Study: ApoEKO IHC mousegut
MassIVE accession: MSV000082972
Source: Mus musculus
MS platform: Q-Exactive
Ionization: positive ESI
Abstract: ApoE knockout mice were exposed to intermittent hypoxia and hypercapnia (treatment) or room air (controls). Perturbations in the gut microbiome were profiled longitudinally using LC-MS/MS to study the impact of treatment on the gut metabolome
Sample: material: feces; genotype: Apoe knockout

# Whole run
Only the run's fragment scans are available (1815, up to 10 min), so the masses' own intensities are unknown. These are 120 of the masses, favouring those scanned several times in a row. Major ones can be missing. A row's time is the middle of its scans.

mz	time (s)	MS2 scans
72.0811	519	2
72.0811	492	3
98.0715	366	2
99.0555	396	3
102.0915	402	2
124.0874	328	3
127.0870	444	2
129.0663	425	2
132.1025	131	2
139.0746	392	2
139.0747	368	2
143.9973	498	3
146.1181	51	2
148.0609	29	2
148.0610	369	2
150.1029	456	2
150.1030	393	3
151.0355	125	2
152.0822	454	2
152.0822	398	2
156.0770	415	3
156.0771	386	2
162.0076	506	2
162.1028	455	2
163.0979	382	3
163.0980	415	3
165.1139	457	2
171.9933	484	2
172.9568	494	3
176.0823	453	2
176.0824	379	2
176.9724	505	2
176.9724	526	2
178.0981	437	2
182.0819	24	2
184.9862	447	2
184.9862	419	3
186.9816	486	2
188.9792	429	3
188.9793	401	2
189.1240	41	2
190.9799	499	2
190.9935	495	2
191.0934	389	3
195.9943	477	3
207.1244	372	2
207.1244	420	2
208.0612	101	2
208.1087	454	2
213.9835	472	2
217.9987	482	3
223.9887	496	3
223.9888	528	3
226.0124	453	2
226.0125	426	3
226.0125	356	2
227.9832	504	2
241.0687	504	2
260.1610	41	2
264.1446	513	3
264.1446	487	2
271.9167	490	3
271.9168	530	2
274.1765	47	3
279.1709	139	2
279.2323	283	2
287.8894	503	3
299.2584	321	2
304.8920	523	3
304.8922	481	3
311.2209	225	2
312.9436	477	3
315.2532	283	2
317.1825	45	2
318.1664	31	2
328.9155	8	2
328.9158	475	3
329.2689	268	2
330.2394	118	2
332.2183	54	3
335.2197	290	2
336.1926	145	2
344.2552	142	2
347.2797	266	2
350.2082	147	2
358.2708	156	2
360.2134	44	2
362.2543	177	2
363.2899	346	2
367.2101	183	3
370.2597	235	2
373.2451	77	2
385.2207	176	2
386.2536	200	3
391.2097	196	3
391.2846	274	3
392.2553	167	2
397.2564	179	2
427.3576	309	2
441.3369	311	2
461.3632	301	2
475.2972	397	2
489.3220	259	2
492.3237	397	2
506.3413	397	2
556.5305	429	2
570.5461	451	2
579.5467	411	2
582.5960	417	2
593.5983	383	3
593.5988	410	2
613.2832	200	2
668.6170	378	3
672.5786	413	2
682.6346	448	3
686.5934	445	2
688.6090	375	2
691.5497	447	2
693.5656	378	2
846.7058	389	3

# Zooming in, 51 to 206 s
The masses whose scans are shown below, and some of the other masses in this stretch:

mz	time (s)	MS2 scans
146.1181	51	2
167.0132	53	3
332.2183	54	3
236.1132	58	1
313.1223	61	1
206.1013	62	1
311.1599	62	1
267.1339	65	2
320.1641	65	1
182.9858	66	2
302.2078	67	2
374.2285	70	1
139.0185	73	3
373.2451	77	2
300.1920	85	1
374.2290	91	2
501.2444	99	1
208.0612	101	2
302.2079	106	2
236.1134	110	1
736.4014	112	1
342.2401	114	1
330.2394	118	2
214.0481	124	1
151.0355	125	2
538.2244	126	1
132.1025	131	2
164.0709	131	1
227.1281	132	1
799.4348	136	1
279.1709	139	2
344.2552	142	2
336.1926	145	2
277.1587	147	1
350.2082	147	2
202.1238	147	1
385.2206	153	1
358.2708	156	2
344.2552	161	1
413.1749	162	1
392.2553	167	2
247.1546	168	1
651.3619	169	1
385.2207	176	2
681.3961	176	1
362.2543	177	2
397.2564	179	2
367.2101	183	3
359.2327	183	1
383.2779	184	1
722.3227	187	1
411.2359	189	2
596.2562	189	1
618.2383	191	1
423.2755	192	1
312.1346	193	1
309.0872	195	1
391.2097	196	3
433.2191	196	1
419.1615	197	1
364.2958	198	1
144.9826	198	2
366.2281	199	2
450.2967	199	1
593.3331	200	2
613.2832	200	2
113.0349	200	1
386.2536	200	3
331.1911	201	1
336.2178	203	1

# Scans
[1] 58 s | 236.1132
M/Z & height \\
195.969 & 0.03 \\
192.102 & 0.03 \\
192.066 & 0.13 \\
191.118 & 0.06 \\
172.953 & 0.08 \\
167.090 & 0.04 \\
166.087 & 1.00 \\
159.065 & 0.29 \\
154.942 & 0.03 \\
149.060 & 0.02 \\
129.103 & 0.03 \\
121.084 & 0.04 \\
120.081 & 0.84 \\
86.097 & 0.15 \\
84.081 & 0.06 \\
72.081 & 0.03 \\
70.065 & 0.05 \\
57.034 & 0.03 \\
The ion is C9H18NO6+. Confidence 1.00.
Peak assignments:
159.065 C7H11O4+ loss of C2H7NO2

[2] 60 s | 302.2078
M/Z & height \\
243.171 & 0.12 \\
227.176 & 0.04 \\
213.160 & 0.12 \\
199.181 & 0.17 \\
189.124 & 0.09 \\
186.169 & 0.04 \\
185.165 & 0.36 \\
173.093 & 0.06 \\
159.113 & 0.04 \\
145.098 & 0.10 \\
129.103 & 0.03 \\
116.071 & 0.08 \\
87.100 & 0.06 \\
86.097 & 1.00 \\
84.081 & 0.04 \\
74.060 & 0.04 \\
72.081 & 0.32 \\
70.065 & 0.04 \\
Tentatively Ile-Val-Ala, CCC(C)C(N)C(=O)NC(C(=O)NC(C)C(=O)O)C(C)C or a related isomer (C14H27N3O4, [M+H]+). Confidence 0.50.
Candidates for C14H27N3O4 [M+H]+, with the chance of each:
0.23 Ile-Val-Ala, CCC(C)C(N)C(=O)NC(C(=O)NC(C)C(=O)O)C(C)C
0.04 Val-Ile-Ala, CCC(C)C(NC(=O)C(N)C(C)C)C(=O)NC(C)C(=O)O
0.03 Leu-Val-Ala, CC(C)CC(N)C(=O)NC(C(=O)NC(C)C(=O)O)C(C)C
0.70 none of these
Peak assignments:
72.081 C4H10N+
84.081 C5H10N+
86.097 C5H12N+
116.071 C5H10NO2+
145.098 C6H13N2O2+
173.093 C7H13N2O3+
185.165 C10H21N2O+
189.124 C8H17N2O3+
199.181 C11H23N2O+
213.160 C11H21N2O2+ loss of C3H7NO2
227.176 C12H23N2O2+ loss of C2H5NO2
243.171 C12H23N2O3+ loss of C2H5NO

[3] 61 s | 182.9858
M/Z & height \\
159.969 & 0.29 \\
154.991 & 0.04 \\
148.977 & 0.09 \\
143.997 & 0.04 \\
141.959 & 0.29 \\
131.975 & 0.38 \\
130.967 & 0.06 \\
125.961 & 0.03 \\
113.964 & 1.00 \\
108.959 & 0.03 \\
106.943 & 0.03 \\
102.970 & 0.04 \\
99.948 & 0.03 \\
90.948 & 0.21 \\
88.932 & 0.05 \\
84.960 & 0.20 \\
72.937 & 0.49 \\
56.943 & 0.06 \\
Likely inorganic or metal-containing ion. Confidence 0.80.

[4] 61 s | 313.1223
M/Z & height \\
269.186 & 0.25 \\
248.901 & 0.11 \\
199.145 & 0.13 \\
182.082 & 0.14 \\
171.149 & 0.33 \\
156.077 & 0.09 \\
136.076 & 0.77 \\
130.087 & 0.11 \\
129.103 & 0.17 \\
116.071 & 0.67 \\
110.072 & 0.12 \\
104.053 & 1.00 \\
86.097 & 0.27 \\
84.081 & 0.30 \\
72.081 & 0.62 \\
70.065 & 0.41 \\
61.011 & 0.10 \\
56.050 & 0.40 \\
[M+H]+ of C14H20N2O4S; probably Methionyl-tyrosine, CSCCC(N)C(=O)NC(Cc1ccc(O)cc1)C(=O)O or a near isomer. Confidence 0.75.
Peak assignments:
56.050 C3H6N+
61.011 C2H5S+
70.065 C4H8N+
72.081 C4H10N+
84.081 C5H10N+
86.097 C5H12N+
104.053 C4H10NS+
116.071 C5H10NO2+
129.103 C6H13N2O+
130.087 C6H12NO2+
136.076 C8H10NO+
182.082 C9H12NO3+
199.145 C10H19N2O2+

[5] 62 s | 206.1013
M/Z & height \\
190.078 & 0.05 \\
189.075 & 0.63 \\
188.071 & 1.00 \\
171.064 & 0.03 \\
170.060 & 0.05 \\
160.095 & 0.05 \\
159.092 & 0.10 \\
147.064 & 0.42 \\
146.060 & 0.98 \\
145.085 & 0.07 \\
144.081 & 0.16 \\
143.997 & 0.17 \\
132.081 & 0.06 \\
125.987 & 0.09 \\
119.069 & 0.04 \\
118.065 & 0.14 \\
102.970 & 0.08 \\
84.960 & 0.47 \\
[M+H]+ of C11H12N2O2, probably Tryptophan, NC(Cc1c[nH]c2ccccc12)C(=O)O. Confidence 0.78. Likely class: Indoles and derivatives. What was isolated is the M+1 isotope of that ion.

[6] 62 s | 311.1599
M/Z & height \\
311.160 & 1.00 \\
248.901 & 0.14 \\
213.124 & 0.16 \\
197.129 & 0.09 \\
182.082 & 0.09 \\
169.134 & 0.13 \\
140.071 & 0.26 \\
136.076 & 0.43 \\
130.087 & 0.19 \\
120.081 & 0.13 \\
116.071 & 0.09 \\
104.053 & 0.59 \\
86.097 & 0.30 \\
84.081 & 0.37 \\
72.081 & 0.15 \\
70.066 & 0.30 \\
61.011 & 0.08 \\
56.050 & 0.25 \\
Best ion formula, uncertain: C15H23N2O5+. This scan alone may not settle the call. Confidence 0.73.
Peak assignments:
56.050 C3H6N+
70.066 C4H8N+
72.081 C4H10N+
84.081 C5H10N+
86.097 C5H12N+
116.071 C5H10NO2+
120.081 C8H10N+
130.087 C6H12NO2+
136.076 C8H10NO+
140.071 C7H10NO2+
169.134 C9H17N2O+
182.082 C9H12NO3+
197.129 C10H17N2O2+
213.124 C10H17N2O3+ loss of C5H6O2
311.160 precursor

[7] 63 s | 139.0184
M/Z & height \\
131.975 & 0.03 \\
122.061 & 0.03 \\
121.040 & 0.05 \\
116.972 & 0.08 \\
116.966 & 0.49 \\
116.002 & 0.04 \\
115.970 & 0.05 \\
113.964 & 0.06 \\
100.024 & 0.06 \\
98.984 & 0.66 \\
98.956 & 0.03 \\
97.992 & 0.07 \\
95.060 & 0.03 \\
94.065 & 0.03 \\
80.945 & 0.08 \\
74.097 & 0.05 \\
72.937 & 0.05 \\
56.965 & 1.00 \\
Reads as calcium adduct ion (CaC4H7N2O+). Confidence 0.55.

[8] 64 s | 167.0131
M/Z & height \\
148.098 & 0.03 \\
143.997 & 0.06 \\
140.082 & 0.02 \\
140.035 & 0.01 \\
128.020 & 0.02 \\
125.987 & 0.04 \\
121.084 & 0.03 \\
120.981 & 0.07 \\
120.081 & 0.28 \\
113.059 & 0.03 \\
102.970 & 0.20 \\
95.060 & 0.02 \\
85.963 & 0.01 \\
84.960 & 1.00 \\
Reads as calcium adduct ion (CaC5H7N2O2+). Confidence 0.86.

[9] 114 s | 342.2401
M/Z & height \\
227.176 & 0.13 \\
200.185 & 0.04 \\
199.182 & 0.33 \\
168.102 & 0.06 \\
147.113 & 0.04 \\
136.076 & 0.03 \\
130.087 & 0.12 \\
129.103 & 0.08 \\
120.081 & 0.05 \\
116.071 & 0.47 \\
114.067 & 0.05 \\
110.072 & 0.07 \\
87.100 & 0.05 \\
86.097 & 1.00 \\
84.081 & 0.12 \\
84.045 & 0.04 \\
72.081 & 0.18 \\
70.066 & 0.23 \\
Tentatively Ile-Ile-Pro, CCC(C)C(N)C(=O)NC(C(=O)N1CCCC1C(=O)O)C(C)CC or a related isomer (C17H31N3O4, [M+H]+). Confidence 0.52. Likely class: Carboxylic acids and derivatives.
Candidates for C17H31N3O4 [M+H]+, with the chance of each:
0.24 Ile-Ile-Pro, CCC(C)C(N)C(=O)NC(C(=O)N1CCCC1C(=O)O)C(C)CC
0.08 Ile-Leu-Pro, CCC(C)C(N)C(=O)NC(CC(C)C)C(=O)N1CCCC1C(=O)O
0.05 Leu-Ile-Pro, CCC(C)C(NC(=O)C(N)CC(C)C)C(=O)N1CCCC1C(=O)O
0.05 Leu-Leu-Pro, CC(C)CC(N)C(=O)NC(CC(C)C)C(=O)N1CCCC1C(=O)O
0.58 none of these
Peak assignments:
70.066 C4H8N+
72.081 C4H10N+
84.081 C5H10N+
86.097 C5H12N+
110.072 C5H8N3+
114.067 C4H8N3O+
116.071 C5H10NO2+
120.081 C8H10N+
129.103 C6H13N2O+
130.087 C6H12NO2+
147.113 C6H15N2O2+
168.102 C9H14NO2+
199.182 C11H23N2O+
227.176 C12H23N2O2+

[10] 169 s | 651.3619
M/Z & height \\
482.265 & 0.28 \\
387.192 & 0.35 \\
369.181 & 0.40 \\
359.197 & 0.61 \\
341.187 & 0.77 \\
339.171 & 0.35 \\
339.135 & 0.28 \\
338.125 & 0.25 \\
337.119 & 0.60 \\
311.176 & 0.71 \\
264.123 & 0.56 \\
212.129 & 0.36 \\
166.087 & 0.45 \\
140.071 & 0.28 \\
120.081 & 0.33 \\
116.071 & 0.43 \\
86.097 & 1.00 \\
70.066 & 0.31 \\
Best ion formula, uncertain: C32H51N4O10+. Confidence 0.64.
Peak assignments:
70.066 C4H8N+
86.097 C5H12N+
116.071 C5H10NO2+
120.081 C8H10N+
140.071 C7H10NO2+
166.087 C9H12NO2+
212.129 C11H18NO3+
264.123 C14H18NO4+
311.176 C19H23N2O2+
337.119 C19H17N2O4+
338.125 C16H20NO7+
339.135 C19H19N2O4+
339.171 C20H23N2O3+
341.187 C20H25N2O3+
359.197 C20H27N2O4+
369.181 C21H25N2O4+
387.192 C21H27N2O5+
482.265 C24H38N2O8+•

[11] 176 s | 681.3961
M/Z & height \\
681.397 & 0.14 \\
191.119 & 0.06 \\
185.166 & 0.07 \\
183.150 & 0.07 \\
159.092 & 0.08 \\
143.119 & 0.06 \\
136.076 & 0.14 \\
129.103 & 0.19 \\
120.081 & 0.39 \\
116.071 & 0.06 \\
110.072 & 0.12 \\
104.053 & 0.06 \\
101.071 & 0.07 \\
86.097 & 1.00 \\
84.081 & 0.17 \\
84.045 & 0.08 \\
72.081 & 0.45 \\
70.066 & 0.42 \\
Ion C34H54N6NaO7+, likely [M+Na]+ of C34H54N6O7; structure open. Confidence 0.84. Likely class: Polypeptides. Another ion of the same compound would help confirm this.
Peak assignments:
70.066 C4H8N+
72.081 C4H10N+
84.045 C4H6NO+
84.081 C5H10N+
86.097 C5H12N+
101.071 C4H9N2O+
110.072 C5H8N3+
116.071 C5H10NO2+
120.081 C8H10N+
129.103 C6H13N2O+
136.076 C8H10NO+
143.119 C7H15N2O+
159.092 C10H11N2+
183.150 C10H19N2O+
185.166 C10H21N2O+
191.119 C11H15N2O+
681.397 precursor

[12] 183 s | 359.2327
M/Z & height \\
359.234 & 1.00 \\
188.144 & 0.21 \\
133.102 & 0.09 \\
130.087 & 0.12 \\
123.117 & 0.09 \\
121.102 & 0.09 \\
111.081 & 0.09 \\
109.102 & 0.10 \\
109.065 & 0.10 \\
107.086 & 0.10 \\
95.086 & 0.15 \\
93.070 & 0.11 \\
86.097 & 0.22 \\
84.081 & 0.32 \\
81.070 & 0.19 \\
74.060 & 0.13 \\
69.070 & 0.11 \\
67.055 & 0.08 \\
By mass alone: 133.102 C10H13+, 130.087 C6H12NO2+, 123.117 C9H15+, 121.102 C9H13+, 111.081 C7H11O+, 109.102 C8H13+, 109.065 C7H9O+, 107.086 C8H11+, 95.086 C7H11+, 93.070 C7H9+, 86.097 C5H12N+, 84.081 C5H10N+, 81.070 C6H9+, 74.060 C3H8NO+, 69.070 C5H9+, 67.055 C5H7+. Possible markers: 86.097 (leucine or isoleucine immonium), 84.081 (lysine or pipecolate immonium). Ranked ion formulas (unconfirmed): C21H31N2O3+ 0.44.

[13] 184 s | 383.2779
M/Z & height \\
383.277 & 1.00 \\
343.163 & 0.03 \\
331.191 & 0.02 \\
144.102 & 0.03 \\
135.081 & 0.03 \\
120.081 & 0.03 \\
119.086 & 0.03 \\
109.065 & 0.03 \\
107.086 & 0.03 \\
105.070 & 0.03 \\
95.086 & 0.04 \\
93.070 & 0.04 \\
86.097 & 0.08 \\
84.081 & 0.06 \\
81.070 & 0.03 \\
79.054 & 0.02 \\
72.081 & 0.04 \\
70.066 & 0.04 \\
By mass alone: 144.102 C7H14NO2+, 135.081 C9H11O+, 120.081 C8H10N+, 119.086 C9H11+, 109.065 C7H9O+, 107.086 C8H11+, 105.070 C8H9+, 95.086 C7H11+, 93.070 C7H9+, 86.097 C5H12N+, 84.081 C5H10N+, 81.070 C6H9+, 79.054 C6H7+, 72.081 C4H10N+, 70.066 C4H8N+. Possible markers: 120.081 (phenylalanine immonium), 86.097 (leucine or isoleucine immonium), 84.081 (lysine or pipecolate immonium).

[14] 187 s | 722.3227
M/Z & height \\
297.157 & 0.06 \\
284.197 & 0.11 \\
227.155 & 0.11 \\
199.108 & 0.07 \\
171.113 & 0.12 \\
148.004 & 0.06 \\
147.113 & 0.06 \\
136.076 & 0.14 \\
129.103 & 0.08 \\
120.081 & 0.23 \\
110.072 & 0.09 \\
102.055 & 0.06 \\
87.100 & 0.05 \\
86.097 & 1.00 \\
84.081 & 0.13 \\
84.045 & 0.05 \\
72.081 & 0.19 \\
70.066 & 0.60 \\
By mass alone: 147.113 C6H15N2O2+, 136.076 C8H10NO+, 129.103 C6H13N2O+, 120.081 C8H10N+, 110.072 C5H8N3+, 102.055 C4H8NO2+, 86.097 C5H12N+, 84.081 C5H10N+, 84.045 C4H6NO+, 72.081 C4H10N+, 70.066 C4H8N+. Possible markers: 120.081 (phenylalanine immonium), 86.097 (leucine or isoleucine immonium), 70.066 (proline immonium). Ranked ion formulas (unconfirmed): C45H44N3O6+ 0.09.

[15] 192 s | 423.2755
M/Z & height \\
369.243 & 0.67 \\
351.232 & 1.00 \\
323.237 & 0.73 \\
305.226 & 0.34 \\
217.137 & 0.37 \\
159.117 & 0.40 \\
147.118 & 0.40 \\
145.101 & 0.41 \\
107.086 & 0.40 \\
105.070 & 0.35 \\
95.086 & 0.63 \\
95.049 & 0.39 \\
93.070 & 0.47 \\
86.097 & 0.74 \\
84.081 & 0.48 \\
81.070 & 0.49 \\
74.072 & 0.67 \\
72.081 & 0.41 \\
By mass alone: 159.117 C12H15+, 147.118 C11H15+, 145.101 C11H13+, 107.086 C8H11+, 105.070 C8H9+, 95.086 C7H11+, 95.049 C6H7O+, 93.070 C7H9+, 86.097 C5H12N+, 84.081 C5H10N+, 81.070 C6H9+, 74.072 C2H8N3+, 72.081 C4H10N+. Possible markers: 86.097 (leucine or isoleucine immonium), 84.081 (lysine or pipecolate immonium). Ranked ion formulas (unconfirmed): C17H39N6O4S+ 0.18.

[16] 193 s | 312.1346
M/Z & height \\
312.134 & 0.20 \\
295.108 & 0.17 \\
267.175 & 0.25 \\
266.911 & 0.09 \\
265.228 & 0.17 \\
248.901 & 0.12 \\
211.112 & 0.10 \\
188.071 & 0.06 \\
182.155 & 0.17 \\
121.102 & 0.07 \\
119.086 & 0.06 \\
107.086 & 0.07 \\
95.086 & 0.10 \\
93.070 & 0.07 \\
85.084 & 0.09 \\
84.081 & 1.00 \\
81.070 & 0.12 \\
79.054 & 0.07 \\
Best ion formula, uncertain: C17H18N3O3+. Confidence 0.89.
Peak assignments:
79.054 C6H7+
81.070 C6H9+
84.081 C5H10N+
93.070 C7H9+
95.086 C7H11+
107.086 C8H11+
119.086 C9H11+
121.102 C9H13+
188.071 C11H10NO2+
211.112 C15H15O+
295.108 C17H15N2O3+ loss of NH3
312.134 precursor

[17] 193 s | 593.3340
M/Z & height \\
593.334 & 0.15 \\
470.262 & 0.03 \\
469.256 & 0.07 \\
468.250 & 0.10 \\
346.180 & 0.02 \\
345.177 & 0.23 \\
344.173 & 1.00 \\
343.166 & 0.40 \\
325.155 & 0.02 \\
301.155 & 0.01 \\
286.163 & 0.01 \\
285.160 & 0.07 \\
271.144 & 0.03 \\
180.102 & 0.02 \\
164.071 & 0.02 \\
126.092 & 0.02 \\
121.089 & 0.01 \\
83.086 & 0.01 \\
Ion C33H45N4O6+, likely [M+H]+ of C33H44N4O6; structure open. Confidence 0.74. Likely class: Tetrapyrroles and derivatives.
Candidates for C33H44N4O6 [M+H]+, with the chance of each:
0.16 CCC1=C(C)C(Cc2[nH]c(C=C3N=C(CC4NC(=O)C(C)C4CC)C(C)=C3CCC(=O)O)c(CCC(=O)O)c2C)NC1=O (in silico)
0.84 none of these
Peak assignments:
285.160 C17H21N2O2+
343.166 C19H23N2O4+
344.173 C19H24N2O4+•
468.250 C26H34N3O5+
593.334 precursor

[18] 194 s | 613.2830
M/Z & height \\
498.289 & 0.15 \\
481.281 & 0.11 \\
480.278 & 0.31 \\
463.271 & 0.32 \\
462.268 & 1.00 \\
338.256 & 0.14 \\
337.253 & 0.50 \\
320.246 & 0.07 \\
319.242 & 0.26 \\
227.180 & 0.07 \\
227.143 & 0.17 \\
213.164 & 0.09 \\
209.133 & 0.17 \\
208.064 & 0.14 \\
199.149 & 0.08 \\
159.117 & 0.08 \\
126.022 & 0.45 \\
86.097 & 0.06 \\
The ion is C26H49N2O10S2+. Confidence 0.99. Likely class: Steroids and steroid derivatives.
Peak assignments:
86.097 C5H12N+
126.022 C2H8NO3S+
159.117 C12H15+
199.149 C15H19+
208.064 C7H14NO4S+
213.164 C16H21+
227.143 C16H19O+
227.180 C17H23+

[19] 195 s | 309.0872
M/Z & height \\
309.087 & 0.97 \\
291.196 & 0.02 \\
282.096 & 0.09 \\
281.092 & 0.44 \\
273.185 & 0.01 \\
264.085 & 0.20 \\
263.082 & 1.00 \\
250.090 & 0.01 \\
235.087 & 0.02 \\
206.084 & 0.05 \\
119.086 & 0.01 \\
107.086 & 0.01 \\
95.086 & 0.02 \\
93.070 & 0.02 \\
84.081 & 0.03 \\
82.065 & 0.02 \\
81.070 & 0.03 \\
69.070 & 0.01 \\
[M+H]+ of C17H12N2O4, probably Flazin, O=C(O)c1cc2c([nH]c3ccccc32)c(-c2ccc(CO)o2)n1. Confidence 0.80. Likely class: Harmala alkaloids.
Candidates for C17H12N2O4 [M+H]+, with the chance of each:
0.80 Flazin, O=C(O)c1cc2c([nH]c3ccccc32)c(-c2ccc(CO)o2)n1
0.20 none of these
Peak assignments:
263.082 C16H11N2O2+ loss of CH2O2
281.092 C16H13N2O3+ loss of CO
309.087 precursor

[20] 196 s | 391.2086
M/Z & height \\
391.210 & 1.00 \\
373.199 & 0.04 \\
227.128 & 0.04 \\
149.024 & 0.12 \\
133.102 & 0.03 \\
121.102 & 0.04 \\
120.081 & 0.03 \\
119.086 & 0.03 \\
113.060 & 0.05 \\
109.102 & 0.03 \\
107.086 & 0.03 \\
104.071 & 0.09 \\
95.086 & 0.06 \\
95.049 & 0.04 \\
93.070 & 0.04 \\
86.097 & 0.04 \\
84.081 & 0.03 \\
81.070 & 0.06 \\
Neutral losses: H2O to 373.199. By mass alone: 133.102 C10H13+, 121.102 C9H13+, 120.081 C8H10N+, 119.086 C9H11+, 113.060 C6H9O2+, 109.102 C8H13+, 107.086 C8H11+, 104.071 C4H10NO2+, 95.086 C7H11+, 95.049 C6H7O+, 93.070 C7H9+, 86.097 C5H12N+, 84.081 C5H10N+, 81.070 C6H9+. Possible markers: 120.081 (phenylalanine immonium), 86.097 (leucine or isoleucine immonium), 84.081 (lysine or pipecolate immonium).

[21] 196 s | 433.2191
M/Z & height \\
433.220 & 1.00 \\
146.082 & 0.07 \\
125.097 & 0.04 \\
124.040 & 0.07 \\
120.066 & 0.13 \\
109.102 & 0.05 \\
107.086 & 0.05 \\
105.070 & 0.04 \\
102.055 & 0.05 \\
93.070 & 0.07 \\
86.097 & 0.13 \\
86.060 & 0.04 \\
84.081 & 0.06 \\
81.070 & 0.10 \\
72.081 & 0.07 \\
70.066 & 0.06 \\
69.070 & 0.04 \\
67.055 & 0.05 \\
Ranked ion formulas (unconfirmed): C19H33N2O9+ 0.85. The first would be C19H32N2O9 as [M+H]+. Assuming C19H33N2O9+: fragments: 146.082 C6H12NO3+, 125.097 C8H13O+, 124.040 C6H6NO2+, 120.066 C4H10NO3+, 109.102 C8H13+, 107.086 C8H11+, 105.070 C8H9+, 102.055 C4H8NO2+, 93.070 C7H9+, 86.097 C5H12N+, 86.060 C4H8NO+, 84.081 C5H10N+, 81.070 C6H9+, 72.081 C4H10N+, 70.066 C4H8N+, 69.070 C5H9+, 67.055 C5H7+.

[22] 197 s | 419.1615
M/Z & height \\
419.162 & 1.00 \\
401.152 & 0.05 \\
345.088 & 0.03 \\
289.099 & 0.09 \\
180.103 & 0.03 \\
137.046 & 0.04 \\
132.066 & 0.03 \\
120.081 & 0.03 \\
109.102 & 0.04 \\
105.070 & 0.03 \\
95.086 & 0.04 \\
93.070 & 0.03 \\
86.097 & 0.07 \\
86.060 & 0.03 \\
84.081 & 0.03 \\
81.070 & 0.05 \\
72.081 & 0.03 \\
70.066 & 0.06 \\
Ion C19H28N2NaO5S+, likely [M+Na]+ of C19H28N2O5S; structure open. Another ion of the same compound would help confirm this. Confidence 0.85.
Peak assignments:
70.066 C4H8N+
72.081 C4H10N+
81.070 C6H9+
84.081 C5H10N+
86.060 C4H8NO+
86.097 C5H12N+
93.070 C7H9+
95.086 C7H11+
105.070 C8H9+
109.102 C8H13+
120.081 C8H10N+
132.066 C5H10NO3+
180.103 C10H14NO2+
289.099 C13H18N2NaO2S+
345.088 C15H18N2NaO4S+ loss of C4H10O
401.152 C19H26N2NaO4S+ loss of H2O
419.162 precursor

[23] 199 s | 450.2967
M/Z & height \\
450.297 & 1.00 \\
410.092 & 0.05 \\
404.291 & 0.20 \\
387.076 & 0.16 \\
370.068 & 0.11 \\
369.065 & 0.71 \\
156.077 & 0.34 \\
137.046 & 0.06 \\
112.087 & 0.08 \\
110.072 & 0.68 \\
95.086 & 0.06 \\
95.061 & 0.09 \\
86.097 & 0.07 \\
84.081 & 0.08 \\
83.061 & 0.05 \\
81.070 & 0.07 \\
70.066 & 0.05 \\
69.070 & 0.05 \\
Best ion formula, uncertain: C24H40N3O5+. Confidence 0.53.
Peak assignments:
69.070 C5H9+
70.066 C4H8N+
81.070 C6H9+
83.061 C4H7N2+
84.081 C5H10N+
86.097 C5H12N+
95.061 C5H7N2+
95.086 C7H11+
110.072 C5H8N3+
112.087 C5H10N3+
156.077 C6H10N3O2+
404.291 C23H38N3O3+ loss of CH2O2
450.297 precursor

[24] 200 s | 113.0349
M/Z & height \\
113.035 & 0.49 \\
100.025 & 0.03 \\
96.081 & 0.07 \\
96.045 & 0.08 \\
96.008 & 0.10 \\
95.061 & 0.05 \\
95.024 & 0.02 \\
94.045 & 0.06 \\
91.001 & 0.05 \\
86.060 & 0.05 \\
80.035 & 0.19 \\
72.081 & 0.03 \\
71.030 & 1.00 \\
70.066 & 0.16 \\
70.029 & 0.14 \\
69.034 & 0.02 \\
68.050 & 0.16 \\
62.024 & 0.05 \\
Ion C4H5N2O2+, likely [M+H]+ of C4H4N2O2; structure open. Much of the strong signal is not assigned to this ion.

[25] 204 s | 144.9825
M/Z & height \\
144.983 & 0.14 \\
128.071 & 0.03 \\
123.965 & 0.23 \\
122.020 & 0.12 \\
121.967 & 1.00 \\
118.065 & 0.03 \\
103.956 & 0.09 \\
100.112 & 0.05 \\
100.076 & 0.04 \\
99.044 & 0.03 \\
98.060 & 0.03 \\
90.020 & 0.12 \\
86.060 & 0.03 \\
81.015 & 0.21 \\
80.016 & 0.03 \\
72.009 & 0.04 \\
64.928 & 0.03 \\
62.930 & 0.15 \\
Likely inorganic or metal-containing ion. This scan alone may not settle the call. Confidence 0.78.

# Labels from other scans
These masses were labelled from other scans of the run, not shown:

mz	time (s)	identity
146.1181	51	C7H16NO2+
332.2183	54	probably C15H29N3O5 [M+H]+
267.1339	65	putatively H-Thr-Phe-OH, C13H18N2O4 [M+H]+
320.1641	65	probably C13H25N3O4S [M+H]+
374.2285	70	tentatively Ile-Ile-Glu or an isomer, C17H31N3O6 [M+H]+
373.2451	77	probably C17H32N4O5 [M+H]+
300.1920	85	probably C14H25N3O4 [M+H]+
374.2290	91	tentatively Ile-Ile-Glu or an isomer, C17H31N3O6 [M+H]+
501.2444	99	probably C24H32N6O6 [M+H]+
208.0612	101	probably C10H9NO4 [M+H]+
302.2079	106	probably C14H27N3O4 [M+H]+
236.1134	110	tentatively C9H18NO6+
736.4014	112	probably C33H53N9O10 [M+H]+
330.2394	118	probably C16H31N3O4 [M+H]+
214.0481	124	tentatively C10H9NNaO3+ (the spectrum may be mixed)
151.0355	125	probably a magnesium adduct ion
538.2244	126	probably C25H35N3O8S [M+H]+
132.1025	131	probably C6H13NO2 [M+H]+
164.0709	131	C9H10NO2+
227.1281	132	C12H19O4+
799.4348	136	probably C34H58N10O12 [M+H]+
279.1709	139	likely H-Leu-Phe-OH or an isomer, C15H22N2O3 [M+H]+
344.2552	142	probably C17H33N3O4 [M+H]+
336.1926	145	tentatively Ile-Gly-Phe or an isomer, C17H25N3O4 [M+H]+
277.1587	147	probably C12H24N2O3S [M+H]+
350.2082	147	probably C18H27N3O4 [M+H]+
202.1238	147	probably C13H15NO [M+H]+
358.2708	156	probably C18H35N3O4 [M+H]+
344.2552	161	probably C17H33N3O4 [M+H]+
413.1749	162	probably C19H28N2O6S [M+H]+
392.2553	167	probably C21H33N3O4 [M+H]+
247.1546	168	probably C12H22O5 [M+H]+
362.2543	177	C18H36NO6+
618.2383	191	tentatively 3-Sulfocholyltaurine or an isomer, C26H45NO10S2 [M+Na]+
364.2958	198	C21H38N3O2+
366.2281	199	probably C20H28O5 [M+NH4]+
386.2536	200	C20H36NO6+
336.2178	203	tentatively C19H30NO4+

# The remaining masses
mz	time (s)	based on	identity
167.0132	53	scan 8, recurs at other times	probably a calcium adduct ion (perhaps background, or a peak's tail)
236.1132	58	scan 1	C9H18NO6+
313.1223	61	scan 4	likely Methionyl-tyrosine or an isomer, C14H20N2O4S [M+H]+
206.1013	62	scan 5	perhaps an isotope peak of C11H13N2O2+
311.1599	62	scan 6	tentatively C15H23N2O5+
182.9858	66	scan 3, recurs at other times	probably an inorganic or metal-containing ion (perhaps background, or a peak's tail)
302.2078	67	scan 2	tentatively Ile-Val-Ala or an isomer, C14H27N3O4 [M+H]+
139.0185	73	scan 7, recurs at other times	probably a calcium adduct ion (perhaps background, or a peak's tail)
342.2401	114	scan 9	tentatively Ile-Ile-Pro or an isomer, C17H31N3O4 [M+H]+
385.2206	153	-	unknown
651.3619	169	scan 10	tentatively C32H51N4O10+
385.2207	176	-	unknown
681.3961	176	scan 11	probably C34H54N6O7 [M+Na]+
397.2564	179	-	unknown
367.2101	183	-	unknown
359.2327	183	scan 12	unknown
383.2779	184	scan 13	unknown
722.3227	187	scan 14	unknown
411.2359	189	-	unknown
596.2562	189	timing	probably [M+H]+ of the molecule that gives 618.2383 (tentatively 3-Sulfocholyltaurine or an isomer)
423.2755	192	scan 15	unknown
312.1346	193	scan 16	tentatively C17H18N3O3+
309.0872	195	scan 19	likely Flazin, C17H12N2O4 [M+H]+
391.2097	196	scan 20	unknown
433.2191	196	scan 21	unknown
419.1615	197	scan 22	probably C19H28N2O5S [M+Na]+
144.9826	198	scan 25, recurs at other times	probably an inorganic or metal-containing ion (perhaps background, or a peak's tail)
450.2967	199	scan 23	tentatively C24H40N3O5+
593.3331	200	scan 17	probably C33H44N4O6 [M+H]+
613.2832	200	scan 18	C26H49N2O10S2+
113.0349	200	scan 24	probably C4H4N2O2 [M+H]+ (the spectrum may be mixed)
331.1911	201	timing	probably [M+H-H2O]+ of the molecule that gives 366.2281 (C20H28O5)

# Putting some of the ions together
- At 191 s, 2 masses probably come from one molecule, tentatively 3-Sulfocholyltaurine or an isomer (C26H45NO10S2): 618.2383 [M+Na]+ and 596.2562 [M+H]+.
- At 199 s, 2 masses probably come from one molecule, C20H28O5: 366.2281 [M+NH4]+ and 331.1911 [M+H-H2O]+.